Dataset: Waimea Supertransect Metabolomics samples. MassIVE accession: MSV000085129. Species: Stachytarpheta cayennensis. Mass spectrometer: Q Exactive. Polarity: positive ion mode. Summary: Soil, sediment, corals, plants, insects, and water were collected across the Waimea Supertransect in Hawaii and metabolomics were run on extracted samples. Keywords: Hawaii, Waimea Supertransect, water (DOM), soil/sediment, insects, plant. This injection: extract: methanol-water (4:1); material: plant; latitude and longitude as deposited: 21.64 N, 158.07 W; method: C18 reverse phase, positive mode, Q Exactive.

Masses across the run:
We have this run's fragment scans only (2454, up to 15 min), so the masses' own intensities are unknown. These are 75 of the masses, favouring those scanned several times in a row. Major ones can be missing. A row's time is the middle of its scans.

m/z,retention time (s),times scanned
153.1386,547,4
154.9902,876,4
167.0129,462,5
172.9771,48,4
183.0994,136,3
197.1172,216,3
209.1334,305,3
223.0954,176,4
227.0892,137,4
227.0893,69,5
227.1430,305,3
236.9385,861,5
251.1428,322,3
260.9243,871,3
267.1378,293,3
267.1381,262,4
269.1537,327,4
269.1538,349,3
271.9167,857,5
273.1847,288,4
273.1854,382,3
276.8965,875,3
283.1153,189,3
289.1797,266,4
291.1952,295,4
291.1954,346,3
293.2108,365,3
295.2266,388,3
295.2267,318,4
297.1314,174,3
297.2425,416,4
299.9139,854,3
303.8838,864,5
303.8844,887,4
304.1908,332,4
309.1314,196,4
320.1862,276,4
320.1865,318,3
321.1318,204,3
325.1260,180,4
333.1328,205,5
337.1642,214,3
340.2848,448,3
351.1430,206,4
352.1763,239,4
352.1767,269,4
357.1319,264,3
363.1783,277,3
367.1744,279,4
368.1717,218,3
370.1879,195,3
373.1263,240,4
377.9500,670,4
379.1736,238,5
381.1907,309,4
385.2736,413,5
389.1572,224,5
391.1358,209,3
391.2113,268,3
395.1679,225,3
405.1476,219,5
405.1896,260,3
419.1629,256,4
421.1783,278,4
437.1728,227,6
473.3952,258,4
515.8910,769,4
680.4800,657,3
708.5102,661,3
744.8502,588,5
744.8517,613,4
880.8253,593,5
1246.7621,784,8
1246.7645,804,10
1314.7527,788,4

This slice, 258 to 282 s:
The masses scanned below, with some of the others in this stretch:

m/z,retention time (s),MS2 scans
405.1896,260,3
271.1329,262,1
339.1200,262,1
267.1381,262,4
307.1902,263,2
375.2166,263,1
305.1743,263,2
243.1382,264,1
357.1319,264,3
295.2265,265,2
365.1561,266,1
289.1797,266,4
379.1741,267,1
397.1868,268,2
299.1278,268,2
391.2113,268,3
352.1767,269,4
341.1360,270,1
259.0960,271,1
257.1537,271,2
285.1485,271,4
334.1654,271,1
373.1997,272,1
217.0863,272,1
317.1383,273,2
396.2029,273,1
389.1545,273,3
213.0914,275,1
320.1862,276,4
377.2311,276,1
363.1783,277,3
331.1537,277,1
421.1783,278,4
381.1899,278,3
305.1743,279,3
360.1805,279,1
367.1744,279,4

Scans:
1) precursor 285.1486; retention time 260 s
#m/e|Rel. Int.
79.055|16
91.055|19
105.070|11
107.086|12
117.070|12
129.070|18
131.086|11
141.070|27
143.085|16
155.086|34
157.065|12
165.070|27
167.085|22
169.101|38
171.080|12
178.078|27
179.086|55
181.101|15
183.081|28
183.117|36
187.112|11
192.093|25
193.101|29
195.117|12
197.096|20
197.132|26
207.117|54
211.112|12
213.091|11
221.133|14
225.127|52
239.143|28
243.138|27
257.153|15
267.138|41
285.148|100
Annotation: Composition C18H21O3+; not identified further. Estimated probability 0.99.
Fragment ions: m/z 79.055 C6H7+ | m/z 91.055 C7H7+ | m/z 105.070 C8H9+ | m/z 107.086 C8H11+ | m/z 117.070 C9H9+ | m/z 129.070 C10H9+ | m/z 131.086 C10H11+ | m/z 141.070 C11H9+ | m/z 143.085 C11H11+ | m/z 155.086 C12H11+ | m/z 157.065 C11H9O+ | m/z 165.070 C13H9+ | m/z 167.085 C13H11+ | m/z 169.101 C13H13+ | m/z 171.080 C12H11O+ | m/z 178.078 C14H10+• | m/z 179.086 C14H11+ | m/z 181.101 C14H13+ | m/z 183.081 C13H11O+ | m/z 183.117 C14H15+ | m/z 187.112 C13H15O+ (C5H6O2 lost) | m/z 192.093 C15H12+• | m/z 193.101 C15H13+ (C3H8O3 lost) | m/z 195.117 C15H15+ (C3H6O3 lost) | m/z 197.096 C14H13O+ (C4H8O2 lost) | m/z 197.132 C15H17+ (C3H4O3 lost) | m/z 207.117 C16H15+ (C2H6O3 lost) | m/z 211.112 C15H15O+ (C3H6O2 lost) | m/z 213.091 C14H13O2+ (C4H8O lost) | m/z 221.133 C17H17+ (CH2O2 + H2O lost) | m/z 225.127 C16H17O+ (C2H4O2 lost) | m/z 239.143 C17H19O+ (CH2O2 lost) | m/z 243.138 C16H19O2+ (C2H2O lost) | m/z 257.153 C17H21O2+ (CO lost) | m/z 267.138 C18H19O2+ (H2O lost) | m/z 285.148 precursor

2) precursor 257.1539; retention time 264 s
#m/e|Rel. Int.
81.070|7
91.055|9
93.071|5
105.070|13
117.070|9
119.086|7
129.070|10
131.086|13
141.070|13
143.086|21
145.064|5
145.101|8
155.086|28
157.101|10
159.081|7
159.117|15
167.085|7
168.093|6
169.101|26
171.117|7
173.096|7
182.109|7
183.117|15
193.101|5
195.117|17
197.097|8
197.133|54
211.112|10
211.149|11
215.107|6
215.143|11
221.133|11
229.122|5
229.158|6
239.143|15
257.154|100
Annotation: Composition C17H21O2+; not identified further. Estimated probability 1.00.
Fragment ions: m/z 81.070 C6H9+ | m/z 91.055 C7H7+ | m/z 93.071 C7H9+ | m/z 105.070 C8H9+ | m/z 117.070 C9H9+ | m/z 119.086 C9H11+ | m/z 129.070 C10H9+ | m/z 131.086 C10H11+ | m/z 141.070 C11H9+ | m/z 143.086 C11H11+ | m/z 145.064 C10H9O+ | m/z 145.101 C11H13+ | m/z 155.086 C12H11+ | m/z 157.101 C12H13+ | m/z 159.081 C11H11O+ (C6H10O lost) | m/z 159.117 C12H15+ (C5H6O2 lost) | m/z 167.085 C13H11+ (C4H10O2 lost) | m/z 168.093 C13H12+• | m/z 169.101 C13H13+ (C4H8O2 lost) | m/z 171.117 C13H15+ (C4H6O2 lost) | m/z 173.096 C12H13O+ (C5H8O lost) | m/z 182.109 C14H14+• | m/z 183.117 C14H15+ (C3H6O2 lost) | m/z 193.101 C15H13+ | m/z 195.117 C15H15+ (C2H6O2 lost) | m/z 197.097 C14H13O+ (C3H8O lost) | m/z 197.133 C15H17+ (C2H4O2 lost) | m/z 211.112 C15H15O+ (C2H6O lost) | m/z 211.149 C16H19+ (CH2O2 lost) | m/z 215.107 C14H15O2+ (C3H6 lost) | m/z 215.143 C15H19O+ (C2H2O lost) | m/z 221.133 C17H17+ (2 H2O lost) | m/z 229.158 C16H21O+ (CO lost) | m/z 239.143 C17H19O+ (H2O lost) | m/z 257.154 precursor

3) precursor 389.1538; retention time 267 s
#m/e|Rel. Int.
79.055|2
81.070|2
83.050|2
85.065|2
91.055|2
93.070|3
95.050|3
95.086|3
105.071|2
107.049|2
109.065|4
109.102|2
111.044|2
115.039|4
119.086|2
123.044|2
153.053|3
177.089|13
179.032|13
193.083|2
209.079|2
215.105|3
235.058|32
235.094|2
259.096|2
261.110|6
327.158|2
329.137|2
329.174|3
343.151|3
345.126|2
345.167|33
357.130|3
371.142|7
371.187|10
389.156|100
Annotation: Fragments with one fitting formula: 119.086 C9H11+, 115.039 C5H7O3+, 111.044 C6H7O2+, 109.102 C8H13+, 109.065 C7H9O+, 107.049 C7H7O+, 105.071 C8H9+, 95.086 C7H11+, 95.050 C6H7O+, 93.070 C7H9+, 91.055 C7H7+, 85.065 C5H9O+, 83.050 C5H7O+, 81.070 C6H9+, 79.055 C6H7+. Formula: undetermined. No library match.

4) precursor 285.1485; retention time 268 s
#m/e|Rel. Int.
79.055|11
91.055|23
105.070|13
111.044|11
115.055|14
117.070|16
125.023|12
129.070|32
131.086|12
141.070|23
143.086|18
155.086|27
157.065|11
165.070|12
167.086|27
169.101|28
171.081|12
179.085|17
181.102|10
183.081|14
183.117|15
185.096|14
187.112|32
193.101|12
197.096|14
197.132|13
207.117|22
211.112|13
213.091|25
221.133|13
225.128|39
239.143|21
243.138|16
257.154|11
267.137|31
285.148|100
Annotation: Composition C18H21O3+; not identified further. Estimated probability 0.99.
Fragment ions: m/z 79.055 C6H7+ | m/z 91.055 C7H7+ | m/z 105.070 C8H9+ | m/z 111.044 C6H7O2+ | m/z 115.055 C9H7+ | m/z 117.070 C9H9+ | m/z 125.023 C6H5O3+ | m/z 129.070 C10H9+ | m/z 131.086 C10H11+ | m/z 141.070 C11H9+ | m/z 143.086 C11H11+ | m/z 155.086 C12H11+ | m/z 157.065 C11H9O+ | m/z 165.070 C13H9+ | m/z 167.086 C13H11+ | m/z 169.101 C13H13+ | m/z 171.081 C12H11O+ | m/z 179.085 C14H11+ | m/z 181.102 C14H13+ | m/z 183.081 C13H11O+ | m/z 183.117 C14H15+ | m/z 185.096 C13H13O+ | m/z 187.112 C13H15O+ (C5H6O2 lost) | m/z 193.101 C15H13+ (C3H8O3 lost) | m/z 197.096 C14H13O+ (C4H8O2 lost) | m/z 197.132 C15H17+ (C3H4O3 lost) | m/z 207.117 C16H15+ (C2H6O3 lost) | m/z 211.112 C15H15O+ (C3H6O2 lost) | m/z 213.091 C14H13O2+ (C4H8O lost) | m/z 221.133 C17H17+ (CH2O2 + H2O lost) | m/z 225.128 C16H17O+ (C2H4O2 lost) | m/z 239.143 C17H19O+ (CH2O2 lost) | m/z 243.138 C16H19O2+ (C2H2O lost) | m/z 257.154 C17H21O2+ (CO lost) | m/z 267.137 C18H19O2+ (H2O lost) | m/z 285.148 precursor

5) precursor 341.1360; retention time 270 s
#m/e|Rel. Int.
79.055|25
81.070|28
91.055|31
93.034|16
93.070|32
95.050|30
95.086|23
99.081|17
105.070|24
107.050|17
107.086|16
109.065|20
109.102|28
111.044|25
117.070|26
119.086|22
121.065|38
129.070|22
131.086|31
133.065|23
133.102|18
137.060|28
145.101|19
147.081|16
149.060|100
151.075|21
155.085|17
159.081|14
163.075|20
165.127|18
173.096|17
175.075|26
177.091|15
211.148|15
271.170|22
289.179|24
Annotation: Ion formula probably C18H22NaO5+. This spectrum alone may not be enough to confirm it. Estimated probability 0.52.
Fragment ions: m/z 79.055 C6H7+ | m/z 81.070 C6H9+ | m/z 91.055 C7H7+ | m/z 93.034 C6H5O+ | m/z 93.070 C7H9+ | m/z 95.050 C6H7O+ | m/z 95.086 C7H11+ | m/z 99.081 C6H11O+ | m/z 105.070 C8H9+ | m/z 107.050 C7H7O+ | m/z 107.086 C8H11+ | m/z 109.065 C7H9O+ | m/z 109.102 C8H13+ | m/z 111.044 C6H7O2+ | m/z 117.070 C9H9+ | m/z 119.086 C9H11+ | m/z 121.065 C8H9O+ | m/z 129.070 C10H9+ | m/z 131.086 C10H11+ | m/z 133.065 C9H9O+ | m/z 133.102 C10H13+ | m/z 137.060 C8H9O2+ | m/z 145.101 C11H13+ | m/z 147.081 C10H11O+ | m/z 149.060 C9H9O2+ | m/z 151.075 C9H11O2+ | m/z 155.085 C12H11+ | m/z 159.081 C11H11O+ | m/z 163.075 C10H11O2+ | m/z 165.127 C11H17O+ | m/z 173.096 C12H13O+ | m/z 175.075 C11H11O2+ | m/z 177.091 C11H13O2+ | m/z 211.148 C16H19+

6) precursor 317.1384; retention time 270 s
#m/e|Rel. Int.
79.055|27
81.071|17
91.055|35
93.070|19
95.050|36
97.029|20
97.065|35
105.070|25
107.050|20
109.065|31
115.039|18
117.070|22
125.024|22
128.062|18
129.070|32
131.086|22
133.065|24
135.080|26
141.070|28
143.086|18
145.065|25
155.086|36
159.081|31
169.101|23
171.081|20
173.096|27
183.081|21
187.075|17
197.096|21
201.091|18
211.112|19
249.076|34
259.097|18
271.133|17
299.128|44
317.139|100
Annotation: Composition C18H21O5+; not identified further. Estimated probability 1.00.
Fragment ions: m/z 79.055 C6H7+ | m/z 81.071 C6H9+ | m/z 91.055 C7H7+ | m/z 93.070 C7H9+ | m/z 95.050 C6H7O+ | m/z 97.029 C5H5O2+ | m/z 97.065 C6H9O+ | m/z 105.070 C8H9+ | m/z 107.050 C7H7O+ | m/z 109.065 C7H9O+ | m/z 115.039 C5H7O3+ | m/z 117.070 C9H9+ | m/z 125.024 C6H5O3+ | m/z 128.062 C10H8+• | m/z 129.070 C10H9+ | m/z 131.086 C10H11+ | m/z 133.065 C9H9O+ | m/z 135.080 C9H11O+ | m/z 141.070 C11H9+ | m/z 143.086 C11H11+ | m/z 145.065 C10H9O+ | m/z 155.086 C12H11+ | m/z 159.081 C11H11O+ | m/z 169.101 C13H13+ | m/z 171.081 C12H11O+ | m/z 173.096 C12H13O+ | m/z 183.081 C13H11O+ | m/z 187.075 C12H11O2+ | m/z 197.096 C14H13O+ | m/z 201.091 C13H13O2+ | m/z 211.112 C15H15O+ | m/z 249.076 C13H13O5+ (C5H8 lost) | m/z 259.097 C15H15O4+ (C3H6O lost) | m/z 271.133 C17H19O3+ (CH2O2 lost) | m/z 299.128 C18H19O4+ (H2O lost) | m/z 317.139 precursor

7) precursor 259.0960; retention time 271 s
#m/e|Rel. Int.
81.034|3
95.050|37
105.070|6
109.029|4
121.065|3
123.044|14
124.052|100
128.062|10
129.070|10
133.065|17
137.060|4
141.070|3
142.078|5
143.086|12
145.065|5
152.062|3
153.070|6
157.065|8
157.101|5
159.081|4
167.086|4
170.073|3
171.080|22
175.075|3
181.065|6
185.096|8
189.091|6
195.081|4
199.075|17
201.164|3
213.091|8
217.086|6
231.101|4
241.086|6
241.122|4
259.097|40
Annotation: Composition C15H15O4+; not identified further. Estimated probability 1.00.
Fragment ions: m/z 95.050 C6H7O+ | m/z 105.070 C8H9+ | m/z 123.044 C7H7O2+ | m/z 124.052 C7H8O2+• | m/z 129.070 C10H9+ | m/z 133.065 C9H9O+ | m/z 143.086 C11H11+ | m/z 145.065 C10H9O+ | m/z 153.070 C12H9+ | m/z 157.065 C11H9O+ | m/z 157.101 C12H13+ | m/z 167.086 C13H11+ (C2H4O4 lost) | m/z 171.080 C12H11O+ (C3H4O3 lost) | m/z 181.065 C13H9O+ (C2H6O3 lost) | m/z 185.096 C13H13O+ (C2H2O3 lost) | m/z 189.091 C12H13O2+ (C3H2O2 lost) | m/z 195.081 C14H11O+ (CH2O2 + H2O lost) | m/z 199.075 C13H11O2+ (C2H4O2 lost) | m/z 213.091 C14H13O2+ (CH2O2 lost) | m/z 217.086 C13H13O3+ (C2H2O lost) | m/z 241.086 C15H13O3+ (H2O lost) | m/z 259.097 precursor

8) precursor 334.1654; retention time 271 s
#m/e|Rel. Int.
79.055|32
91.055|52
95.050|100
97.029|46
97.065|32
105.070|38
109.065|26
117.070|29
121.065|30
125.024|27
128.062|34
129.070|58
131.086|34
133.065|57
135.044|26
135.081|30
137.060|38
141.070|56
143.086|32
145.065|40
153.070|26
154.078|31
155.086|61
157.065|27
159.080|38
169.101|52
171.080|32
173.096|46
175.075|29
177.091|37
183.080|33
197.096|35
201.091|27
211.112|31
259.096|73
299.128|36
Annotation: Likely formula C18H20O5 ([M+NH4]+, ion C18H24NO5+). Estimated probability 0.77.
Fragment ions: m/z 79.055 C6H7+ | m/z 91.055 C7H7+ | m/z 95.050 C6H7O+ | m/z 97.029 C5H5O2+ | m/z 97.065 C6H9O+ | m/z 105.070 C8H9+ | m/z 109.065 C7H9O+ | m/z 117.070 C9H9+ | m/z 121.065 C8H9O+ | m/z 125.024 C6H5O3+ | m/z 128.062 C10H8+• | m/z 129.070 C10H9+ | m/z 131.086 C10H11+ | m/z 133.065 C9H9O+ | m/z 135.044 C8H7O2+ | m/z 135.081 C9H11O+ | m/z 137.060 C8H9O2+ | m/z 141.070 C11H9+ | m/z 143.086 C11H11+ | m/z 145.065 C10H9O+ | m/z 153.070 C12H9+ | m/z 154.078 C12H10+• | m/z 155.086 C12H11+ | m/z 157.065 C11H9O+ | m/z 159.080 C11H11O+ | m/z 169.101 C13H13+ | m/z 171.080 C12H11O+ | m/z 173.096 C12H13O+ | m/z 175.075 C11H11O2+ | m/z 177.091 C11H13O2+ | m/z 183.080 C13H11O+ | m/z 197.096 C14H13O+ | m/z 201.091 C13H13O2+ | m/z 211.112 C15H15O+ | m/z 259.096 C15H15O4+ (C3H9NO lost) | m/z 299.128 C18H19O4+ (H2O + NH3 lost)

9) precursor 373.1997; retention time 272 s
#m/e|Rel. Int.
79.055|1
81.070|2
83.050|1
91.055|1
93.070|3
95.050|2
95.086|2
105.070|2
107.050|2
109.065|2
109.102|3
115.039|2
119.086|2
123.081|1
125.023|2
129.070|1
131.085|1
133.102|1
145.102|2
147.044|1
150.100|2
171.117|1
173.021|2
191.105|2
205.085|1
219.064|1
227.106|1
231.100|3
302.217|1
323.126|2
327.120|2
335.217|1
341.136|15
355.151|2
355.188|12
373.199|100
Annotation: Fragments with one fitting formula: 171.117 C13H15+, 145.102 C11H13+, 133.102 C10H13+, 131.085 C10H11+, 129.070 C10H9+, 123.081 C8H11O+, 119.086 C9H11+, 115.039 C5H7O3+, 109.102 C8H13+, 109.065 C7H9O+, 107.050 C7H7O+, 105.070 C8H9+, 95.086 C7H11+, 95.050 C6H7O+, 93.070 C7H9+, 91.055 C7H7+, 83.050 C5H7O+, 81.070 C6H9+, 79.055 C6H7+. Formula: undetermined. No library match.

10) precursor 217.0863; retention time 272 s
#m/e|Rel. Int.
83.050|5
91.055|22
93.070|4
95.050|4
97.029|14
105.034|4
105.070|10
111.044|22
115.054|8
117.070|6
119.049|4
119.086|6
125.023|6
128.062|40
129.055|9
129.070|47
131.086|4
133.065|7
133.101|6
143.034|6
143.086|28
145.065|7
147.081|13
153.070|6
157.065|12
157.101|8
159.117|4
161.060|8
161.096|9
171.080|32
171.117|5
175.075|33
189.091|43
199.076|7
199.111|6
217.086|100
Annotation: Composition C13H13O3+; not identified further. Estimated probability 1.00.
Fragment ions: m/z 83.050 C5H7O+ | m/z 91.055 C7H7+ | m/z 93.070 C7H9+ | m/z 95.050 C6H7O+ | m/z 97.029 C5H5O2+ | m/z 105.034 C7H5O+ | m/z 105.070 C8H9+ | m/z 111.044 C6H7O2+ | m/z 115.054 C9H7+ | m/z 117.070 C9H9+ | m/z 119.049 C8H7O+ (C5H6O2 lost) | m/z 119.086 C9H11+ (C4H2O3 lost) | m/z 125.023 C6H5O3+ (C7H8 lost) | m/z 128.062 C10H8+• | m/z 129.055 C6H9O3+ (C7H4 lost) | m/z 129.070 C10H9+ (C3H4O3 lost) | m/z 131.086 C10H11+ (C3H2O3 lost) | m/z 133.065 C9H9O+ (C4H4O2 lost) | m/z 133.101 C10H13+ (C3O3 lost) | m/z 143.086 C11H11+ (C2H2O3 lost) | m/z 145.065 C10H9O+ (C3H4O2 lost) | m/z 147.081 C10H11O+ (C3H2O2 lost) | m/z 153.070 C12H9+ (CH2O2 + H2O lost) | m/z 157.065 C11H9O+ (C2H4O2 lost) | m/z 161.060 C10H9O2+ (C3H4O lost) | m/z 161.096 C11H13O+ (C2O2 lost) | m/z 171.080 C12H11O+ (CH2O2 lost) | m/z 175.075 C11H11O2+ (C2H2O lost) | m/z 189.091 C12H13O2+ (CO lost) | m/z 199.076 C13H11O2+ (H2O lost) | m/z 217.086 precursor

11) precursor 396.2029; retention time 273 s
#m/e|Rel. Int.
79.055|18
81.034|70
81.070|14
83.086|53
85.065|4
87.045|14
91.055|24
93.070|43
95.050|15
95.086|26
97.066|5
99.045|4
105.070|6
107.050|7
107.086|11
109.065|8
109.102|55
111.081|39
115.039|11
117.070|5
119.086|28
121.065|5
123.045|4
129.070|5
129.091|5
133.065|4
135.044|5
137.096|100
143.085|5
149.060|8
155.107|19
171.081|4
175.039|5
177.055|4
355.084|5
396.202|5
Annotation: Likely formula C20H26O7 ([M+NH4]+, ion C20H30NO7+). A better scan would help confirm this. Estimated probability 0.83.
Fragment ions: m/z 79.055 C6H7+ | m/z 81.034 C5H5O+ | m/z 81.070 C6H9+ | m/z 83.086 C6H11+ | m/z 85.065 C5H9O+ | m/z 87.045 C4H7O2+ | m/z 91.055 C7H7+ | m/z 93.070 C7H9+ | m/z 95.050 C6H7O+ | m/z 95.086 C7H11+ | m/z 97.066 C6H9O+ | m/z 99.045 C5H7O2+ | m/z 105.070 C8H9+ | m/z 107.050 C7H7O+ | m/z 107.086 C8H11+ | m/z 109.065 C7H9O+ | m/z 109.102 C8H13+ | m/z 111.081 C7H11O+ | m/z 115.039 C5H7O3+ | m/z 117.070 C9H9+ | m/z 119.086 C9H11+ | m/z 121.065 C8H9O+ | m/z 123.045 C7H7O2+ | m/z 129.070 C10H9+ | m/z 129.091 C7H13O2+ | m/z 133.065 C9H9O+ | m/z 135.044 C8H7O2+ | m/z 137.096 C9H13O+ | m/z 143.085 C11H11+ | m/z 149.060 C9H9O2+ | m/z 155.107 C9H15O2+ | m/z 171.081 C12H11O+ | m/z 175.039 C10H7O3+ | m/z 177.055 C10H9O3+ | m/z 396.202 precursor

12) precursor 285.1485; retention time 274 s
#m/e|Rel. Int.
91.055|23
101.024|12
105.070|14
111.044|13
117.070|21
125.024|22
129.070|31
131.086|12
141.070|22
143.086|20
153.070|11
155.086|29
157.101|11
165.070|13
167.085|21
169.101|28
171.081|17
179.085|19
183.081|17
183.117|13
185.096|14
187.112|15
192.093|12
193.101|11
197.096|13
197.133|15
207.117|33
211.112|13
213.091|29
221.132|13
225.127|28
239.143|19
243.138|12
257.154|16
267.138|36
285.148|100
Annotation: Composition C18H21O3+; not identified further. Estimated probability 0.99.
Fragment ions: m/z 91.055 C7H7+ | m/z 101.024 C4H5O3+ | m/z 105.070 C8H9+ | m/z 111.044 C6H7O2+ | m/z 117.070 C9H9+ | m/z 125.024 C6H5O3+ | m/z 129.070 C10H9+ | m/z 131.086 C10H11+ | m/z 141.070 C11H9+ | m/z 143.086 C11H11+ | m/z 153.070 C12H9+ | m/z 155.086 C12H11+ | m/z 157.101 C12H13+ | m/z 165.070 C13H9+ | m/z 167.085 C13H11+ | m/z 169.101 C13H13+ | m/z 171.081 C12H11O+ | m/z 179.085 C14H11+ | m/z 183.081 C13H11O+ | m/z 183.117 C14H15+ | m/z 185.096 C13H13O+ | m/z 187.112 C13H15O+ (C5H6O2 lost) | m/z 192.093 C15H12+• | m/z 193.101 C15H13+ (C3H8O3 lost) | m/z 197.096 C14H13O+ (C4H8O2 lost) | m/z 197.133 C15H17+ (C3H4O3 lost) | m/z 207.117 C16H15+ (C2H6O3 lost) | m/z 211.112 C15H15O+ (C3H6O2 lost) | m/z 213.091 C14H13O2+ (C4H8O lost) | m/z 221.132 C17H17+ (CH2O2 + H2O lost) | m/z 225.127 C16H17O+ (C2H4O2 lost) | m/z 239.143 C17H19O+ (CH2O2 lost) | m/z 243.138 C16H19O2+ (C2H2O lost) | m/z 257.154 C17H21O2+ (CO lost) | m/z 267.138 C18H19O2+ (H2O lost) | m/z 285.148 precursor

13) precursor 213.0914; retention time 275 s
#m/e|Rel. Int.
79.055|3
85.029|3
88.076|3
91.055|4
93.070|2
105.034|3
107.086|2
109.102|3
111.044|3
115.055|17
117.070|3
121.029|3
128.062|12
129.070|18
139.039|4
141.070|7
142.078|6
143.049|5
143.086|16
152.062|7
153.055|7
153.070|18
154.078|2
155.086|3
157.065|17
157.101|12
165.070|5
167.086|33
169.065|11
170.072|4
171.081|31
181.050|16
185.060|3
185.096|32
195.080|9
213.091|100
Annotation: Composition C14H13O2+; not identified further. Estimated probability 1.00.
Fragment ions: m/z 79.055 C6H7+ | m/z 85.029 C4H5O2+ | m/z 91.055 C7H7+ | m/z 93.070 C7H9+ | m/z 105.034 C7H5O+ | m/z 111.044 C6H7O2+ | m/z 115.055 C9H7+ (C5H6O2 lost) | m/z 117.070 C9H9+ (C5H4O2 lost) | m/z 121.029 C7H5O2+ (C7H8 lost) | m/z 128.062 C10H8+• | m/z 129.070 C10H9+ (C4H4O2 lost) | m/z 141.070 C11H9+ (C3H4O2 lost) | m/z 142.078 C11H10+• | m/z 143.049 C10H7O+ (C4H6O lost) | m/z 143.086 C11H11+ (C3H2O2 lost) | m/z 152.062 C12H8+• | m/z 153.070 C12H9+ (C2H4O2 lost) | m/z 155.086 C12H11+ (C2H2O2 lost) | m/z 157.065 C11H9O+ (C3H4O lost) | m/z 157.101 C12H13+ (C2O2 lost) | m/z 165.070 C13H9+ (CH4O2 lost) | m/z 167.086 C13H11+ (CH2O2 lost) | m/z 169.065 C12H9O+ (C2H4O lost) | m/z 170.072 C12H10O+• | m/z 171.081 C12H11O+ (C2H2O lost) | m/z 185.060 C12H9O2+ (C2H4 lost) | m/z 185.096 C13H13O+ (CO lost) | m/z 195.080 C14H11O+ (H2O lost) | m/z 213.091 precursor

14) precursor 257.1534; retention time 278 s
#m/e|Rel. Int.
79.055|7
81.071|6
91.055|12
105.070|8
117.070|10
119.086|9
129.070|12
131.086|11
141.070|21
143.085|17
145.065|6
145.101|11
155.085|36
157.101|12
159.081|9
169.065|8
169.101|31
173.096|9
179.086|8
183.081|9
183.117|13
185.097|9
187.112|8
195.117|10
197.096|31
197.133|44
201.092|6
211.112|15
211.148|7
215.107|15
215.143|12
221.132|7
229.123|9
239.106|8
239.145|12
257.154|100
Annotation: Composition C17H21O2+; not identified further. Estimated probability 1.00.
Fragment ions: m/z 79.055 C6H7+ | m/z 81.071 C6H9+ | m/z 91.055 C7H7+ | m/z 105.070 C8H9+ | m/z 117.070 C9H9+ | m/z 119.086 C9H11+ | m/z 129.070 C10H9+ | m/z 131.086 C10H11+ | m/z 141.070 C11H9+ | m/z 143.085 C11H11+ | m/z 145.065 C10H9O+ | m/z 145.101 C11H13+ | m/z 155.085 C12H11+ | m/z 157.101 C12H13+ | m/z 159.081 C11H11O+ (C6H10O lost) | m/z 169.065 C12H9O+ (C5H12O lost) | m/z 169.101 C13H13+ (C4H8O2 lost) | m/z 173.096 C12H13O+ (C5H8O lost) | m/z 179.086 C14H11+ | m/z 183.081 C13H11O+ (C4H10O lost) | m/z 183.117 C14H15+ (C3H6O2 lost) | m/z 185.097 C13H13O+ (C4H8O lost) | m/z 187.112 C13H15O+ (C4H6O lost) | m/z 195.117 C15H15+ (C2H6O2 lost) | m/z 197.096 C14H13O+ (C3H8O lost) | m/z 197.133 C15H17+ (C2H4O2 lost) | m/z 201.092 C13H13O2+ (C4H8 lost) | m/z 211.112 C15H15O+ (C2H6O lost) | m/z 211.148 C16H19+ (CH2O2 lost) | m/z 215.107 C14H15O2+ (C3H6 lost) | m/z 215.143 C15H19O+ (C2H2O lost) | m/z 221.132 C17H17+ (2 H2O lost) | m/z 229.123 C15H17O2+ (C2H4 lost) | m/z 239.145 C17H19O+ (H2O lost) | m/z 257.154 precursor

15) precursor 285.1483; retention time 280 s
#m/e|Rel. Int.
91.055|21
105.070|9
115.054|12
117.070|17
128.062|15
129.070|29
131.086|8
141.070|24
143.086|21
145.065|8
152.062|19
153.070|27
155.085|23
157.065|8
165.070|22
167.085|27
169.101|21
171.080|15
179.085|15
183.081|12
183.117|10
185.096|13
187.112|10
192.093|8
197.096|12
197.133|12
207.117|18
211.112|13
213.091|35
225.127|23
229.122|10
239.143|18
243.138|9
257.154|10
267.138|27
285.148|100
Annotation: Composition C18H21O3+; not identified further. Estimated probability 0.99.
Fragment ions: m/z 91.055 C7H7+ | m/z 105.070 C8H9+ | m/z 115.054 C9H7+ | m/z 117.070 C9H9+ | m/z 128.062 C10H8+• | m/z 129.070 C10H9+ | m/z 131.086 C10H11+ | m/z 141.070 C11H9+ | m/z 143.086 C11H11+ | m/z 145.065 C10H9O+ | m/z 152.062 C12H8+• | m/z 153.070 C12H9+ | m/z 155.085 C12H11+ | m/z 157.065 C11H9O+ | m/z 165.070 C13H9+ | m/z 167.085 C13H11+ | m/z 169.101 C13H13+ | m/z 171.080 C12H11O+ | m/z 179.085 C14H11+ | m/z 183.081 C13H11O+ | m/z 183.117 C14H15+ | m/z 185.096 C13H13O+ | m/z 187.112 C13H15O+ (C5H6O2 lost) | m/z 192.093 C15H12+• | m/z 197.096 C14H13O+ (C4H8O2 lost) | m/z 197.133 C15H17+ (C3H4O3 lost) | m/z 207.117 C16H15+ (C2H6O3 lost) | m/z 211.112 C15H15O+ (C3H6O2 lost) | m/z 213.091 C14H13O2+ (C4H8O lost) | m/z 225.127 C16H17O+ (C2H4O2 lost) | m/z 229.122 C15H17O2+ (C3H4O lost) | m/z 239.143 C17H19O+ (CH2O2 lost) | m/z 243.138 C16H19O2+ (C2H2O lost) | m/z 257.154 C17H21O2+ (CO lost) | m/z 267.138 C18H19O2+ (H2O lost) | m/z 285.148 precursor

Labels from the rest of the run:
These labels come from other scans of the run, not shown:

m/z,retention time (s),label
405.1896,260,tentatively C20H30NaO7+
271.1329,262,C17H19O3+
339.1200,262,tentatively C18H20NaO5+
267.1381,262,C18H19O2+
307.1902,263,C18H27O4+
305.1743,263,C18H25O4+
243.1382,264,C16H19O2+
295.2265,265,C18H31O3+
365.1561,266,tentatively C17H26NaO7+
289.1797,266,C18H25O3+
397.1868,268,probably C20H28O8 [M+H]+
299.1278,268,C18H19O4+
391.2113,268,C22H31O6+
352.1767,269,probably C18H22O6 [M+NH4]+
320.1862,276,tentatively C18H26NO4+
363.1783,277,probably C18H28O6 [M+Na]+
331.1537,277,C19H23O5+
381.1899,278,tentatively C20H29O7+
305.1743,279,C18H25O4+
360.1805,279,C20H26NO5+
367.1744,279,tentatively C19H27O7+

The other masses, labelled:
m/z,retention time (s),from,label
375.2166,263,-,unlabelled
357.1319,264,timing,probably [M+Na]+ of the molecule that gives 352.1767 (C18H22O6)
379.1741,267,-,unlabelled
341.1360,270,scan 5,tentatively C18H22NaO5+
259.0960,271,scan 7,C15H15O4+
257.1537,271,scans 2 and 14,C17H21O2+
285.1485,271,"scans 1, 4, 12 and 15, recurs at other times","C18H21O3+ (perhaps background, or a peak's tail)"
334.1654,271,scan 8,probably C18H20O5 [M+NH4]+
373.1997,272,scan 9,unlabelled
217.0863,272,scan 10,C13H13O3+
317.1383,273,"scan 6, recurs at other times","C18H21O5+ (perhaps background, or a peak's tail)"
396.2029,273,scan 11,probably C20H26O7 [M+NH4]+
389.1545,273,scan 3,unlabelled
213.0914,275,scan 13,C14H13O2+
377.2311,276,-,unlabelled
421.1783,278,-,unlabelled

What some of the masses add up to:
- At 269 s, 2 masses probably come from one molecule, C18H22O6: 352.1767 [M+NH4]+ and 357.1319 [M+Na]+.